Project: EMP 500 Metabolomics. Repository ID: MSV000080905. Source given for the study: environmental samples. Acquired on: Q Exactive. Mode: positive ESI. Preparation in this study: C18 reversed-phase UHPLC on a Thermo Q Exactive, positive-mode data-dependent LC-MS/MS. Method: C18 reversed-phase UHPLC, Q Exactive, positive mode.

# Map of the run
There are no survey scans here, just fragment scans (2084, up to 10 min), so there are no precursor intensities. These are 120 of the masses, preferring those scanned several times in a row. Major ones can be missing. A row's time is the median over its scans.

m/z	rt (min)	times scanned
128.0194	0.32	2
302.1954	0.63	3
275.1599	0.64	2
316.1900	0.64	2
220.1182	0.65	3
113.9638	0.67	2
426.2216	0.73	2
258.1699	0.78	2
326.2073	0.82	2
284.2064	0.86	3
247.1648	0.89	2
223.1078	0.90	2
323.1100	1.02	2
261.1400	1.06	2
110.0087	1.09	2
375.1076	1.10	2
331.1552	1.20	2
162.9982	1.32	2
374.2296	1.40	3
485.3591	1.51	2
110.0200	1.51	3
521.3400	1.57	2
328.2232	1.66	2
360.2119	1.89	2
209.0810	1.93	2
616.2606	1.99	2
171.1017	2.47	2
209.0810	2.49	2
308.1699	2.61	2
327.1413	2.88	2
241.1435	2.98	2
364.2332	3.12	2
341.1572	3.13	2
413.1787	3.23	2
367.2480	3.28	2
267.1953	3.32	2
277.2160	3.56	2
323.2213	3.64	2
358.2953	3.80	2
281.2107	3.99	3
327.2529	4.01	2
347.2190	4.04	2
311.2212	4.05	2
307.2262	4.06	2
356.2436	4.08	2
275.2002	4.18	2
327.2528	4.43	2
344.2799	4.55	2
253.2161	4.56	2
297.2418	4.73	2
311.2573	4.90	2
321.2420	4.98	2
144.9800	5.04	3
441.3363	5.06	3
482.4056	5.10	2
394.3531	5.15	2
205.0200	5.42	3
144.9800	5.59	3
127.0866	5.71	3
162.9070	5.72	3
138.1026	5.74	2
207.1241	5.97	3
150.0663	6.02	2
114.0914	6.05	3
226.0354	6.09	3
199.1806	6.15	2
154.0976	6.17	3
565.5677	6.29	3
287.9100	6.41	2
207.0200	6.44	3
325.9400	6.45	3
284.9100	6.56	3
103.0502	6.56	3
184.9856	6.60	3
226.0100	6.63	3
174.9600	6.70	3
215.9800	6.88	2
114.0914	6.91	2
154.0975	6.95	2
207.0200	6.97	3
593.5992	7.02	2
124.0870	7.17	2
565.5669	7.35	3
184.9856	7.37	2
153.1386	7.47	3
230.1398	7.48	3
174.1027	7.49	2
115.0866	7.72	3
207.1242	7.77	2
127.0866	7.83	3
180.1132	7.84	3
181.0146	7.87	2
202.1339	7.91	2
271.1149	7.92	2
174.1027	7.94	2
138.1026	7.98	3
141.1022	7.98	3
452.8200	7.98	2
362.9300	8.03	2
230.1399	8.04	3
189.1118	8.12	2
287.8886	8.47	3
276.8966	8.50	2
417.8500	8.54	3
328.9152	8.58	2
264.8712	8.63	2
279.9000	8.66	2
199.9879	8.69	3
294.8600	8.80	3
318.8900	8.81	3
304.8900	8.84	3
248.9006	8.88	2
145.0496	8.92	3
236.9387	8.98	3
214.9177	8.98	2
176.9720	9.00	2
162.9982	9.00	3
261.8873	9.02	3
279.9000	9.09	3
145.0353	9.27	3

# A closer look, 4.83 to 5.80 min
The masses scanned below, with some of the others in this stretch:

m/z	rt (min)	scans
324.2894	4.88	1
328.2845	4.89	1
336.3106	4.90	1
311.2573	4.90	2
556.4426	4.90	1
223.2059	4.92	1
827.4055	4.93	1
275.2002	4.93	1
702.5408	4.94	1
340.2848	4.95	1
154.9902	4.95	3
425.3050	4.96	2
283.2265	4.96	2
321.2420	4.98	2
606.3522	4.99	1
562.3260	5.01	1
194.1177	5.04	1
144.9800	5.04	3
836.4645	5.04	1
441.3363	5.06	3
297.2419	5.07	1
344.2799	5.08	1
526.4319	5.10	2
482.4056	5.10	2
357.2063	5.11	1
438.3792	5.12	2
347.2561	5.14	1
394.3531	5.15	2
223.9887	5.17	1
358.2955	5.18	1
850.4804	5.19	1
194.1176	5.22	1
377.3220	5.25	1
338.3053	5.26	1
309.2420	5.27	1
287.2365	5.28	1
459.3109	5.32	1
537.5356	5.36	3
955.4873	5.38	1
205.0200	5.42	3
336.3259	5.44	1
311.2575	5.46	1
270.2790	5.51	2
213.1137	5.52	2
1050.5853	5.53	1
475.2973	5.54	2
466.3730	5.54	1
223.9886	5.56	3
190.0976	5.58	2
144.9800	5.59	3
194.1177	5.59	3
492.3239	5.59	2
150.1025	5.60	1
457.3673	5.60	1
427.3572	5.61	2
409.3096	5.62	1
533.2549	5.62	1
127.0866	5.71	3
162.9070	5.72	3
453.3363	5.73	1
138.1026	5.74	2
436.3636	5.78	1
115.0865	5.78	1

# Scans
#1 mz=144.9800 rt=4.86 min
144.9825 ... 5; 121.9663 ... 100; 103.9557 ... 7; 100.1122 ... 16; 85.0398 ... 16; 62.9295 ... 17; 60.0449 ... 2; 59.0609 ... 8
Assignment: No confident match or formula.

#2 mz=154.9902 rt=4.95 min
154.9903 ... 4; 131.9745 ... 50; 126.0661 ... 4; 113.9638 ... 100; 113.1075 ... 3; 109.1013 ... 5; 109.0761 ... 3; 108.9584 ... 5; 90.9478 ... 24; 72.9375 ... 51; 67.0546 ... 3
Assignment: Likely inorganic or metal-containing ion. Estimated probability 0.80.

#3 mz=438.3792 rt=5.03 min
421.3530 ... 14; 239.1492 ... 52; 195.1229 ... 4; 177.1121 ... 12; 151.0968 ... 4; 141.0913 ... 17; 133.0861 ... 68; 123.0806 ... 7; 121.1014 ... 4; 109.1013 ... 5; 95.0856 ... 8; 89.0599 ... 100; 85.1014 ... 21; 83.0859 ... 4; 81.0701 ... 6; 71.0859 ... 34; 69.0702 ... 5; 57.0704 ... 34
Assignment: Likely formula C23H48O6 ([M+NH4]+, ion C23H52NO6+). Estimated probability 0.88.
Peak assignments: 57.0704 C4H9+; 69.0702 C5H9+; 71.0859 C5H11+; 81.0701 C6H9+; 85.1014 C6H13+; 95.0856 C7H11+; 109.1013 C8H13+; 121.1014 C9H13+; 123.0806 C8H11O+; 141.0913 C8H13O2+; 239.1492 C10H23O6+; 421.3530 C23H49O6+ loss of NH3

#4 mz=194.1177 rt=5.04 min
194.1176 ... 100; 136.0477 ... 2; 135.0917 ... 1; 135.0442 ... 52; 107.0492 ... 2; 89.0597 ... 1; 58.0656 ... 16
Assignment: Likely formula C11H16NO2 ([M]+, ion C11H16NO2+). Estimated probability 0.88.
Chance of each structure for C11H16NO2 [M]+: (4-carboxyphenyl)methyl-trimethylazanium, C[N+](C)(C)Cc1ccc(C(=O)O)cc1 (0.57); (3-carboxyphenyl)methyl-trimethylazanium, C[N+](C)(C)Cc1cccc(C(=O)O)c1 (0.06); not listed (0.37)
Peak assignments: 58.0656 C3H8N+; 107.0492 C7H7O+ loss of C4H9NO; 135.0442 C8H7O2+ loss of C3H9N; 194.1176 C11H16NO2+ precursor

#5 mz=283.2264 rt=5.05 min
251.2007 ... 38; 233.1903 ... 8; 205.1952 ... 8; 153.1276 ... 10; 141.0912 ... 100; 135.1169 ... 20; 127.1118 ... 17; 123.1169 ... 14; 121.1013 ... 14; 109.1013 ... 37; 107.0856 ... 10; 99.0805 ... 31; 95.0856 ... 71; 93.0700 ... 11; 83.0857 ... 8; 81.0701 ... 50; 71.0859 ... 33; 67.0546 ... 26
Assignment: A weak lead: FA 16:2;O methyl ester, C17H30O3, [M+H]+. Estimated probability 0.51.
Peak assignments: 67.0546 C5H7+; 71.0859 C5H11+; 81.0701 C6H9+; 83.0857 C6H11+; 93.0700 C7H9+; 95.0856 C7H11+; 99.0805 C6H11O+; 107.0856 C8H11+; 109.1013 C8H13+; 121.1013 C9H13+; 123.1169 C9H15+; 127.1118 C8H15O+; 135.1169 C10H15+; 141.0912 C8H13O2+; 153.1276 C10H17O+; 205.1952 C15H25+ loss of C2H6O3; 233.1903 C16H25O+; 251.2007 C16H27O2+ loss of CH4O

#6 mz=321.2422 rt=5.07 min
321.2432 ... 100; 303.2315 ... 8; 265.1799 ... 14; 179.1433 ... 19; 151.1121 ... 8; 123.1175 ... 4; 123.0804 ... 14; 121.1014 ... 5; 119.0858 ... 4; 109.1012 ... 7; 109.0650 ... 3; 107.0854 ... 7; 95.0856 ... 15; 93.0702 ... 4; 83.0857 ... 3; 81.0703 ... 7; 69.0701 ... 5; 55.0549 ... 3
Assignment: A weak lead: FA 20:4;O, C20H32O3, [M+H]+. Estimated probability 0.51.
Peak assignments: 55.0549 C4H7+; 69.0701 C5H9+; 81.0703 C6H9+; 83.0857 C6H11+; 93.0702 C7H9+; 95.0856 C7H11+; 107.0854 C8H11+; 109.0650 C7H9O+; 109.1012 C8H13+; 119.0858 C9H11+; 121.1014 C9H13+; 123.0804 C8H11O+; 123.1175 C9H15+; 151.1121 C10H15O+; 179.1433 C12H19O+; 265.1799 C16H25O3+ loss of C4H8; 303.2315 C20H31O2+ loss of H2O; 321.2432 C20H33O3+ precursor

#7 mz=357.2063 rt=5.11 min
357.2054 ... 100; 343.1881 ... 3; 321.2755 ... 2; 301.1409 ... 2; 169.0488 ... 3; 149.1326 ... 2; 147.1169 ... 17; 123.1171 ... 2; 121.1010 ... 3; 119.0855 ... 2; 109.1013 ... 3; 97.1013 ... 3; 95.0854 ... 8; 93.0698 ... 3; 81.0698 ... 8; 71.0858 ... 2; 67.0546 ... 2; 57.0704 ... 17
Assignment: Tentative composition C22H29O4+. Estimated probability 0.83.
Peak assignments: 57.0704 C4H9+; 67.0546 C5H7+; 71.0858 C5H11+; 81.0698 C6H9+; 93.0698 C7H9+; 95.0854 C7H11+; 97.1013 C7H13+; 109.1013 C8H13+; 119.0855 C9H11+; 121.1010 C9H13+; 123.1171 C9H15+; 147.1169 C11H15+; 149.1326 C11H17+; 169.0488 C8H9O4+; 357.2054 C22H29O4+ precursor

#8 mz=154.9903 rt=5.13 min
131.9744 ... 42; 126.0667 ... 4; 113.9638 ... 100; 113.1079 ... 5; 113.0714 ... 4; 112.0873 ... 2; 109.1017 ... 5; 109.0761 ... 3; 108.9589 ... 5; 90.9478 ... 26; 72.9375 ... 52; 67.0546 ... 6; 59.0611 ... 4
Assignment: Likely inorganic or metal-containing ion. Estimated probability 0.80.

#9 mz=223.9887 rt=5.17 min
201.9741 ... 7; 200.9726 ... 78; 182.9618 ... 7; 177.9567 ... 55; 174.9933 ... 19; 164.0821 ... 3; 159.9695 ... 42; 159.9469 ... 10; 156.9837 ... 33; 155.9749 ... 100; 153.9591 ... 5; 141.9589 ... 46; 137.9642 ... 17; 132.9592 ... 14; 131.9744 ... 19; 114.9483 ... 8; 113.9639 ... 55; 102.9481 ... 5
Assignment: Likely inorganic or metal-containing ion. Estimated probability 0.80.

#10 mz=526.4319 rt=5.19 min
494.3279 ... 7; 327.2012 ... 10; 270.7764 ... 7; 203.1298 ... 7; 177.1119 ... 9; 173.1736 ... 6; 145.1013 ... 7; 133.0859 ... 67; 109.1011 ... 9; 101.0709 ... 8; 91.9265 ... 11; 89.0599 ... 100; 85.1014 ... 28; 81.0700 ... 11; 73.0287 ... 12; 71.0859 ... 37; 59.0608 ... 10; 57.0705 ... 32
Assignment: [M+NH4]+ of C27H56O8; a weak lead is CCCCCCCCCCCCCOCCOCCOCCOCCOCCOCCOCCO or something close to it. Estimated probability 0.69. Likely class: Organooxygen compounds.
Peak assignments: 57.0705 C4H9+; 71.0859 C5H11+; 73.0287 C3H5O2+; 81.0700 C6H9+; 85.1014 C6H13+; 109.1011 C8H13+; 145.1013 C11H13+; 327.2012 C14H31O8+

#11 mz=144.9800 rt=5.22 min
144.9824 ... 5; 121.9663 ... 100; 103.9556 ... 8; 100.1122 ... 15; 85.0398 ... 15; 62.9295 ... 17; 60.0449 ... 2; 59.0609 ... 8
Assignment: Likely inorganic or metal-containing ion. A better scan would help confirm this. Estimated probability 0.71.

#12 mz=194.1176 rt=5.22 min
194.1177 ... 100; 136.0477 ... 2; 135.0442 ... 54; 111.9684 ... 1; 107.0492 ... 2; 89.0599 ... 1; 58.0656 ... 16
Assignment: Likely formula C11H16NO2 ([M]+, ion C11H16NO2+). Estimated probability 0.88.
Chance of each structure for C11H16NO2 [M]+: (4-carboxyphenyl)methyl-trimethylazanium, C[N+](C)(C)Cc1ccc(C(=O)O)cc1 (0.57); (3-carboxyphenyl)methyl-trimethylazanium, C[N+](C)(C)Cc1cccc(C(=O)O)c1 (0.06); not listed (0.37)
Peak assignments: 58.0656 C3H8N+; 107.0492 C7H7O+ loss of C4H9NO; 135.0442 C8H7O2+ loss of C3H9N; 194.1177 C11H16NO2+ precursor

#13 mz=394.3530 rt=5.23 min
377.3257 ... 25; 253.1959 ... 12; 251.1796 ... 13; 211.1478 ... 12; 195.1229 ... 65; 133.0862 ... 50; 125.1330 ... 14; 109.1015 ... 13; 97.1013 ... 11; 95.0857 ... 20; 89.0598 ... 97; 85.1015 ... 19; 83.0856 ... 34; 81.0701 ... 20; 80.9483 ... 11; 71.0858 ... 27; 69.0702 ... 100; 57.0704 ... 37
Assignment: Tentative composition C21H48NO5+. Estimated probability 0.59.
Chance of each structure for C21H44O5 [M+NH4]+: 2-[2-[2-(2-tridecoxyethoxy)ethoxy]ethoxy]ethanol, CCCCCCCCCCCCCOCCOCCOCCOCCO (0.15); 2-[2-[2-(2-tridecan-5-yloxyethoxy)ethoxy]ethoxy]ethanol, CCCCCCCCC(CCCC)OCCOCCOCCOCCO (0.04); not listed (0.81)
Peak assignments: 57.0704 C4H9+; 69.0702 C5H9+; 71.0858 C5H11+; 81.0701 C6H9+; 83.0856 C6H11+; 85.1015 C6H13+; 95.0857 C7H11+; 97.1013 C7H13+; 109.1015 C8H13+; 125.1330 C9H17+; 195.1229 C8H19O5+; 377.3257 C21H45O5+ loss of NH3

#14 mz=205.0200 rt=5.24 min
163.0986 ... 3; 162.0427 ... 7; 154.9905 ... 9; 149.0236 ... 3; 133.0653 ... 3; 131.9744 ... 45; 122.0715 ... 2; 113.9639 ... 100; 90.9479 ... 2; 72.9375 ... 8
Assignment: Likely inorganic or metal-containing ion. Estimated probability 0.80.

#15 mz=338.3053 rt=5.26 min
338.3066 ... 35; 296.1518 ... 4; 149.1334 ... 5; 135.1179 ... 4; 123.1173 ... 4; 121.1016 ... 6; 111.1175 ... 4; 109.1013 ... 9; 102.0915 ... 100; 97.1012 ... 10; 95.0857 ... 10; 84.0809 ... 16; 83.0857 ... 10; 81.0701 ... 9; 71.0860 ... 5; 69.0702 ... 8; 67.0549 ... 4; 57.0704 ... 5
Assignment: Level 3: related to FA 16:1 amide of valine, with -O (-15.9949 Da). That gives C21H39NO2 ([M+H]+). The formula is firmer than the structure.
Peak assignments: 81.0701 C6H9+; 83.0857 C6H11+; 95.0857 C7H11+; 97.1012 C7H13+; 102.0915 C5H12NO+; 109.1013 C8H13+; 111.1175 C8H15+; 121.1016 C9H13+; 123.1173 C9H15+; 135.1179 C10H15+; 149.1334 C11H17+; 338.3066 C21H40NO2+ precursor

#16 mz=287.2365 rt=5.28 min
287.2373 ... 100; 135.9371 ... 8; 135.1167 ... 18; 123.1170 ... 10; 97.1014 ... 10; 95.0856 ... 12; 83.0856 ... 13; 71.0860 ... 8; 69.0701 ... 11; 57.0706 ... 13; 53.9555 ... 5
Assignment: Likely formula C20H30O ([M+H]+, ion C20H31O+). Estimated probability 0.83.
Chance of each structure for C20H30O [M+H]+: Kaurenal, C=C1CC23CCC4C(C)(C=O)CCCC4(C)C2CCC1C3 (0.05); Ferruginol, CC(C)c1cc2c(cc1O)C1(C)CCCC(C)(C)C1CC2 (0.05); not listed (0.90)
Peak assignments: 57.0706 C4H9+; 69.0701 C5H9+; 71.0860 C5H11+; 83.0856 C6H11+; 95.0856 C7H11+; 97.1014 C7H13+; 123.1170 C9H15+; 135.1167 C10H15+; 287.2373 C20H31O+ precursor

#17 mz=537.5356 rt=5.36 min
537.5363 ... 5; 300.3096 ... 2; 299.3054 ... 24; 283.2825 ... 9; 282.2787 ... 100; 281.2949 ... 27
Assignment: [M+H]+ of C34H68N2O2; a weak lead is N-[2-(hexadecanoylamino)ethyl]hexadecanamide, CCCCCCCCCCCCCCCC(=O)NCCNC(=O)CCCCCCCCCCCCCCC or something close to it. Estimated probability 0.68. Likely class: Fatty Acyls.
Peak assignments: 281.2949 C18H37N2+; 282.2787 C18H36NO+; 299.3054 C18H39N2O+; 537.5363 C34H69N2O2+ precursor

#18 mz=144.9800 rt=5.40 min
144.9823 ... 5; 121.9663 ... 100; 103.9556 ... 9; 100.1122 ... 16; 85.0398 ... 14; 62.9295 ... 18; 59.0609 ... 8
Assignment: Likely inorganic or metal-containing ion. A better scan would help confirm this. Estimated probability 0.71.

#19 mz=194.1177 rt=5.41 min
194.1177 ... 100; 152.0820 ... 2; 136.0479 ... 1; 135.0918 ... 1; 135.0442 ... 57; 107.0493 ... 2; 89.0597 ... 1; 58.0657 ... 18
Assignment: Likely formula C11H16NO2 ([M]+, ion C11H16NO2+). Estimated probability 0.88.
Chance of each structure for C11H16NO2 [M]+: (4-carboxyphenyl)methyl-trimethylazanium, C[N+](C)(C)Cc1ccc(C(=O)O)cc1 (0.57); (3-carboxyphenyl)methyl-trimethylazanium, C[N+](C)(C)Cc1cccc(C(=O)O)c1 (0.06); not listed (0.37)
Peak assignments: 58.0657 C3H8N+; 107.0493 C7H7O+ loss of C4H9NO; 135.0442 C8H7O2+ loss of C3H9N; 194.1177 C11H16NO2+ precursor

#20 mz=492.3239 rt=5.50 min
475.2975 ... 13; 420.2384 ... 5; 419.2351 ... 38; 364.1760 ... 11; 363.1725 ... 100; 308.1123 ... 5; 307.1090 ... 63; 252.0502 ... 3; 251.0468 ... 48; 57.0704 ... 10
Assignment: [M+NH4]+ of C28H43O4P; best candidate, uncertain: bis(2,4-ditert-butylphenyl) hydrogen phosphate, CC(C)(C)c1ccc(OP(=O)(O)Oc2ccc(C(C)(C)C)cc2C(C)(C)C)c(C(C)(C)C)c1. Estimated probability 0.64. Likely class: Organic phosphoric acids and derivatives.
Chance of each structure for C28H43O4P [M+NH4]+: bis(2,4-ditert-butylphenyl) hydrogen phosphate, CC(C)(C)c1ccc(OP(=O)(O)Oc2ccc(C(C)(C)C)cc2C(C)(C)C)c(C(C)(C)C)c1 (0.64); bis(2,6-ditert-butylphenyl) hydrogen phosphate, CC(C)(C)c1cccc(C(C)(C)C)c1OP(=O)(O)Oc1c(C(C)(C)C)cccc1C(C)(C)C (0.04); bis(3,5-ditert-butylphenyl) hydrogen phosphate, CC(C)(C)c1cc(OP(=O)(O)Oc2cc(C(C)(C)C)cc(C(C)(C)C)c2)cc(C(C)(C)C)c1 (0.03); not listed (0.29)
Peak assignments: 57.0704 C4H9+; 251.0468 C12H12O4P+; 307.1090 C16H20O4P+; 363.1725 C20H28O4P+; 419.2351 C24H36O4P+ loss of C4H11N; 475.2975 C28H44O4P+ loss of NH3

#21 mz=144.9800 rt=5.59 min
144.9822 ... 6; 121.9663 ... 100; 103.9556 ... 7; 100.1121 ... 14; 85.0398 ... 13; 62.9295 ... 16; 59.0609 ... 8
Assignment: Likely inorganic or metal-containing ion. A better scan would help confirm this. Estimated probability 0.70.

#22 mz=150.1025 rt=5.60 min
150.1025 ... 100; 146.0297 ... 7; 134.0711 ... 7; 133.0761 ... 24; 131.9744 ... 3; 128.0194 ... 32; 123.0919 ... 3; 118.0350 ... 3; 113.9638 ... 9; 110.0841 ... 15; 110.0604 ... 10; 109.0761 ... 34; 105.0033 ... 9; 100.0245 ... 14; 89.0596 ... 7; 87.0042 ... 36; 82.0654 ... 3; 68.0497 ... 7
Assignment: Ion formula C8H12N3+; adduct and structure open. A better scan would help confirm this.

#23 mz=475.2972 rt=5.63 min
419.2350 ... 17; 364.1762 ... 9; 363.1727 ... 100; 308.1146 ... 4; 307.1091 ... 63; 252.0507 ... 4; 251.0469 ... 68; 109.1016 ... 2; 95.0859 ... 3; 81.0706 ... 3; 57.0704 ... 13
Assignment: Comes out with scan 20, and together they fit one molecule, C28H43O4P, as [M+NH4]+ there and [M+H]+ here. [M+H]+ of C28H43O4P; best candidate, uncertain: bis(2,4-ditert-butylphenyl) hydrogen phosphate, CC(C)(C)c1ccc(OP(=O)(O)Oc2ccc(C(C)(C)C)cc2C(C)(C)C)c(C(C)(C)C)c1. Estimated probability 0.58. Likely class: Organic phosphoric acids and derivatives.
Chance of each structure for C28H43O4P [M+H]+: bis(2,4-ditert-butylphenyl) hydrogen phosphate, CC(C)(C)c1ccc(OP(=O)(O)Oc2ccc(C(C)(C)C)cc2C(C)(C)C)c(C(C)(C)C)c1 (0.58); not listed (0.42)
Peak assignments: 57.0704 C4H9+; 251.0469 C12H12O4P+; 307.1091 C16H20O4P+; 363.1727 C20H28O4P+; 419.2350 C24H36O4P+ loss of C4H8

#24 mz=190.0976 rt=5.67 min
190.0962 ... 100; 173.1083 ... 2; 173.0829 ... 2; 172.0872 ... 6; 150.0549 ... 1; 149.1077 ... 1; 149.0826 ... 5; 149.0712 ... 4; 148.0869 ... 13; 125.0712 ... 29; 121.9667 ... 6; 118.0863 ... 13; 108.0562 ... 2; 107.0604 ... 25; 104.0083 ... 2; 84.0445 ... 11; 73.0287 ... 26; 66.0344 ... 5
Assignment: Precursor loses H2O to 172.0872, C2H2O to 148.0869. Low-mass fragments fit 107.0604 C6H7N2+, 84.0445 C4H6NO+, 66.0344 C4H4N+.

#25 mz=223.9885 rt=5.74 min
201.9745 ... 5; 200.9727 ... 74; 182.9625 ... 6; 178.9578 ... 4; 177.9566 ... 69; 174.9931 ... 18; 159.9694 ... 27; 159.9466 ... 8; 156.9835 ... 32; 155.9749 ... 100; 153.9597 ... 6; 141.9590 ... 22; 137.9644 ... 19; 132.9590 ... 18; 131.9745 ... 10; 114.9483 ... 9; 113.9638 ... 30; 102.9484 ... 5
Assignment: Likely inorganic or metal-containing ion. Estimated probability 0.80.

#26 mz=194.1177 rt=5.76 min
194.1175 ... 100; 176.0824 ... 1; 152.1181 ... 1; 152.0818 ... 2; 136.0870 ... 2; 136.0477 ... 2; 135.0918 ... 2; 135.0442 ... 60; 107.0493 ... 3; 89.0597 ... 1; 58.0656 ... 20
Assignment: Likely formula C11H16NO2 ([M]+, ion C11H16NO2+). Estimated probability 0.88.
Chance of each structure for C11H16NO2 [M]+: (4-carboxyphenyl)methyl-trimethylazanium, C[N+](C)(C)Cc1ccc(C(=O)O)cc1 (0.57); (3-carboxyphenyl)methyl-trimethylazanium, C[N+](C)(C)Cc1cccc(C(=O)O)c1 (0.06); not listed (0.37)
Peak assignments: 58.0656 C3H8N+; 107.0493 C7H7O+ loss of C4H9NO; 135.0442 C8H7O2+ loss of C3H9N; 194.1175 C11H16NO2+ precursor

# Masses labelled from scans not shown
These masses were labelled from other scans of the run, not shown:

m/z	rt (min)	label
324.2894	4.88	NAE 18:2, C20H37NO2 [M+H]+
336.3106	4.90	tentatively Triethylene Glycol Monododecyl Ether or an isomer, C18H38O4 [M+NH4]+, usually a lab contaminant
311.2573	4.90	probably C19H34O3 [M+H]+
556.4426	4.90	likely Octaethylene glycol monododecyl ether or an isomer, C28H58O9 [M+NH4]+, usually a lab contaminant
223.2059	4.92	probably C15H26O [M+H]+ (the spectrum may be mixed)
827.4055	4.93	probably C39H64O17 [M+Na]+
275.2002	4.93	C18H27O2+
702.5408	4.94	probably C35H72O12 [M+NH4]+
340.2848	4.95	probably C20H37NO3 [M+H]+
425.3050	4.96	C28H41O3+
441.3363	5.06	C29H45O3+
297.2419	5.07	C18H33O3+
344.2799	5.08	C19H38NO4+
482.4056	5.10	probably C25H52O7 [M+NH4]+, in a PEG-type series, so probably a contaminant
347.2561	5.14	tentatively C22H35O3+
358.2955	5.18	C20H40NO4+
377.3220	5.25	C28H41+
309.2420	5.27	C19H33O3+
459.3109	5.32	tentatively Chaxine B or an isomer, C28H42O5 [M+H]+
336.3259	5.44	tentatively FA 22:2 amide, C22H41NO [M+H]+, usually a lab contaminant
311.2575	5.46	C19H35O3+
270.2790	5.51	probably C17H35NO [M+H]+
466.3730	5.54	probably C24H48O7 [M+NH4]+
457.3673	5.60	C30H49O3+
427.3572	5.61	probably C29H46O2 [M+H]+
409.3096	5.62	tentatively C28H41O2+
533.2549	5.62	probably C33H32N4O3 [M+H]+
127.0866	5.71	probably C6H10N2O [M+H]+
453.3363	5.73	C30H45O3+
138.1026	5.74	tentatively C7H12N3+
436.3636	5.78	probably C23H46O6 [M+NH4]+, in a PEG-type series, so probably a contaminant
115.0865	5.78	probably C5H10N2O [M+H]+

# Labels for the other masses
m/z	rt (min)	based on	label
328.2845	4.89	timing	probably [M+NH4]+ of the molecule that gives 311.2573 (C19H34O3)
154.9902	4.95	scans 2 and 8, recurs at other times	probably an inorganic or metal-containing ion (perhaps background, or a peak's tail)
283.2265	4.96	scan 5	tentatively FA 16:2;O methyl ester, C17H30O3 [M+H]+
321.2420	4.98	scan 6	tentatively FA 20:4;O, C20H32O3 [M+H]+
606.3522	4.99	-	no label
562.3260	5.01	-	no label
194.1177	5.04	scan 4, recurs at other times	probably C11H16NO2 [M]+ (perhaps background, or a peak's tail)
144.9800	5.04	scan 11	probably an inorganic or metal-containing ion
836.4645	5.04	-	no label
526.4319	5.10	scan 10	tentatively CCCCCCCCCCCCCOCCOCCOCCOCCOCCOCCOCCO or an isomer, C27H56O8 [M+NH4]+, usually a lab contaminant
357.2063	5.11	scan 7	tentatively C22H29O4+
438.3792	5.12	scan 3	probably C23H48O6 [M+NH4]+, in a PEG-type series, so probably a contaminant
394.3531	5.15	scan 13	tentatively C21H48NO5+, in a PEG-type series, so probably a contaminant
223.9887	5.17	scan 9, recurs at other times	probably an inorganic or metal-containing ion (perhaps background, or a peak's tail)
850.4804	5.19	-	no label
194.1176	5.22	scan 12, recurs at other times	probably C11H16NO2 [M]+ (perhaps background, or a peak's tail)
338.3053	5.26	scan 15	probably C21H39NO2 [M+H]+
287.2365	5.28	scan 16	probably C20H30O [M+H]+
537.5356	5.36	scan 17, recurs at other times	tentatively N-[2-(hexadecanoylamino)ethyl]hexadecanamide or an isomer, C34H68N2O2 [M+H]+, usually a lab contaminant (perhaps background, or a peak's tail)
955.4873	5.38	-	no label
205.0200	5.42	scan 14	probably an inorganic or metal-containing ion
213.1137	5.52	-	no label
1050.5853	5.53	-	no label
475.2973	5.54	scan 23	tentatively bis(2,4-ditert-butylphenyl) hydrogen phosphate, C28H43O4P [M+H]+, usually a lab contaminant
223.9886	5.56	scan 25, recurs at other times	probably an inorganic or metal-containing ion (perhaps background, or a peak's tail)
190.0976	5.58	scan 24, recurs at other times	no label (perhaps background, or a peak's tail)
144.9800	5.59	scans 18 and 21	probably an inorganic or metal-containing ion
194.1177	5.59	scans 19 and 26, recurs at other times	probably C11H16NO2 [M]+ (perhaps background, or a peak's tail)
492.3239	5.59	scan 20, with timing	probably [M+NH4]+ of the molecule that gives 475.2973 (C28H43O4P), usually a lab contaminant
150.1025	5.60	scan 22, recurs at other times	probably C8H12N3+ (perhaps background, or a peak's tail)
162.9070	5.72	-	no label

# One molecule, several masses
- At 4.90 min, 2 masses probably come from one molecule, C19H34O3: 311.2573 [M+H]+ and 328.2845 [M+NH4]+.
- At 5.54 min, 2 masses probably come from one molecule, tentatively bis(2,4-ditert-butylphenyl) hydrogen phosphate (C28H43O4P), usually a lab contaminant: 475.2973 [M+H]+ and 492.3239 [M+NH4]+.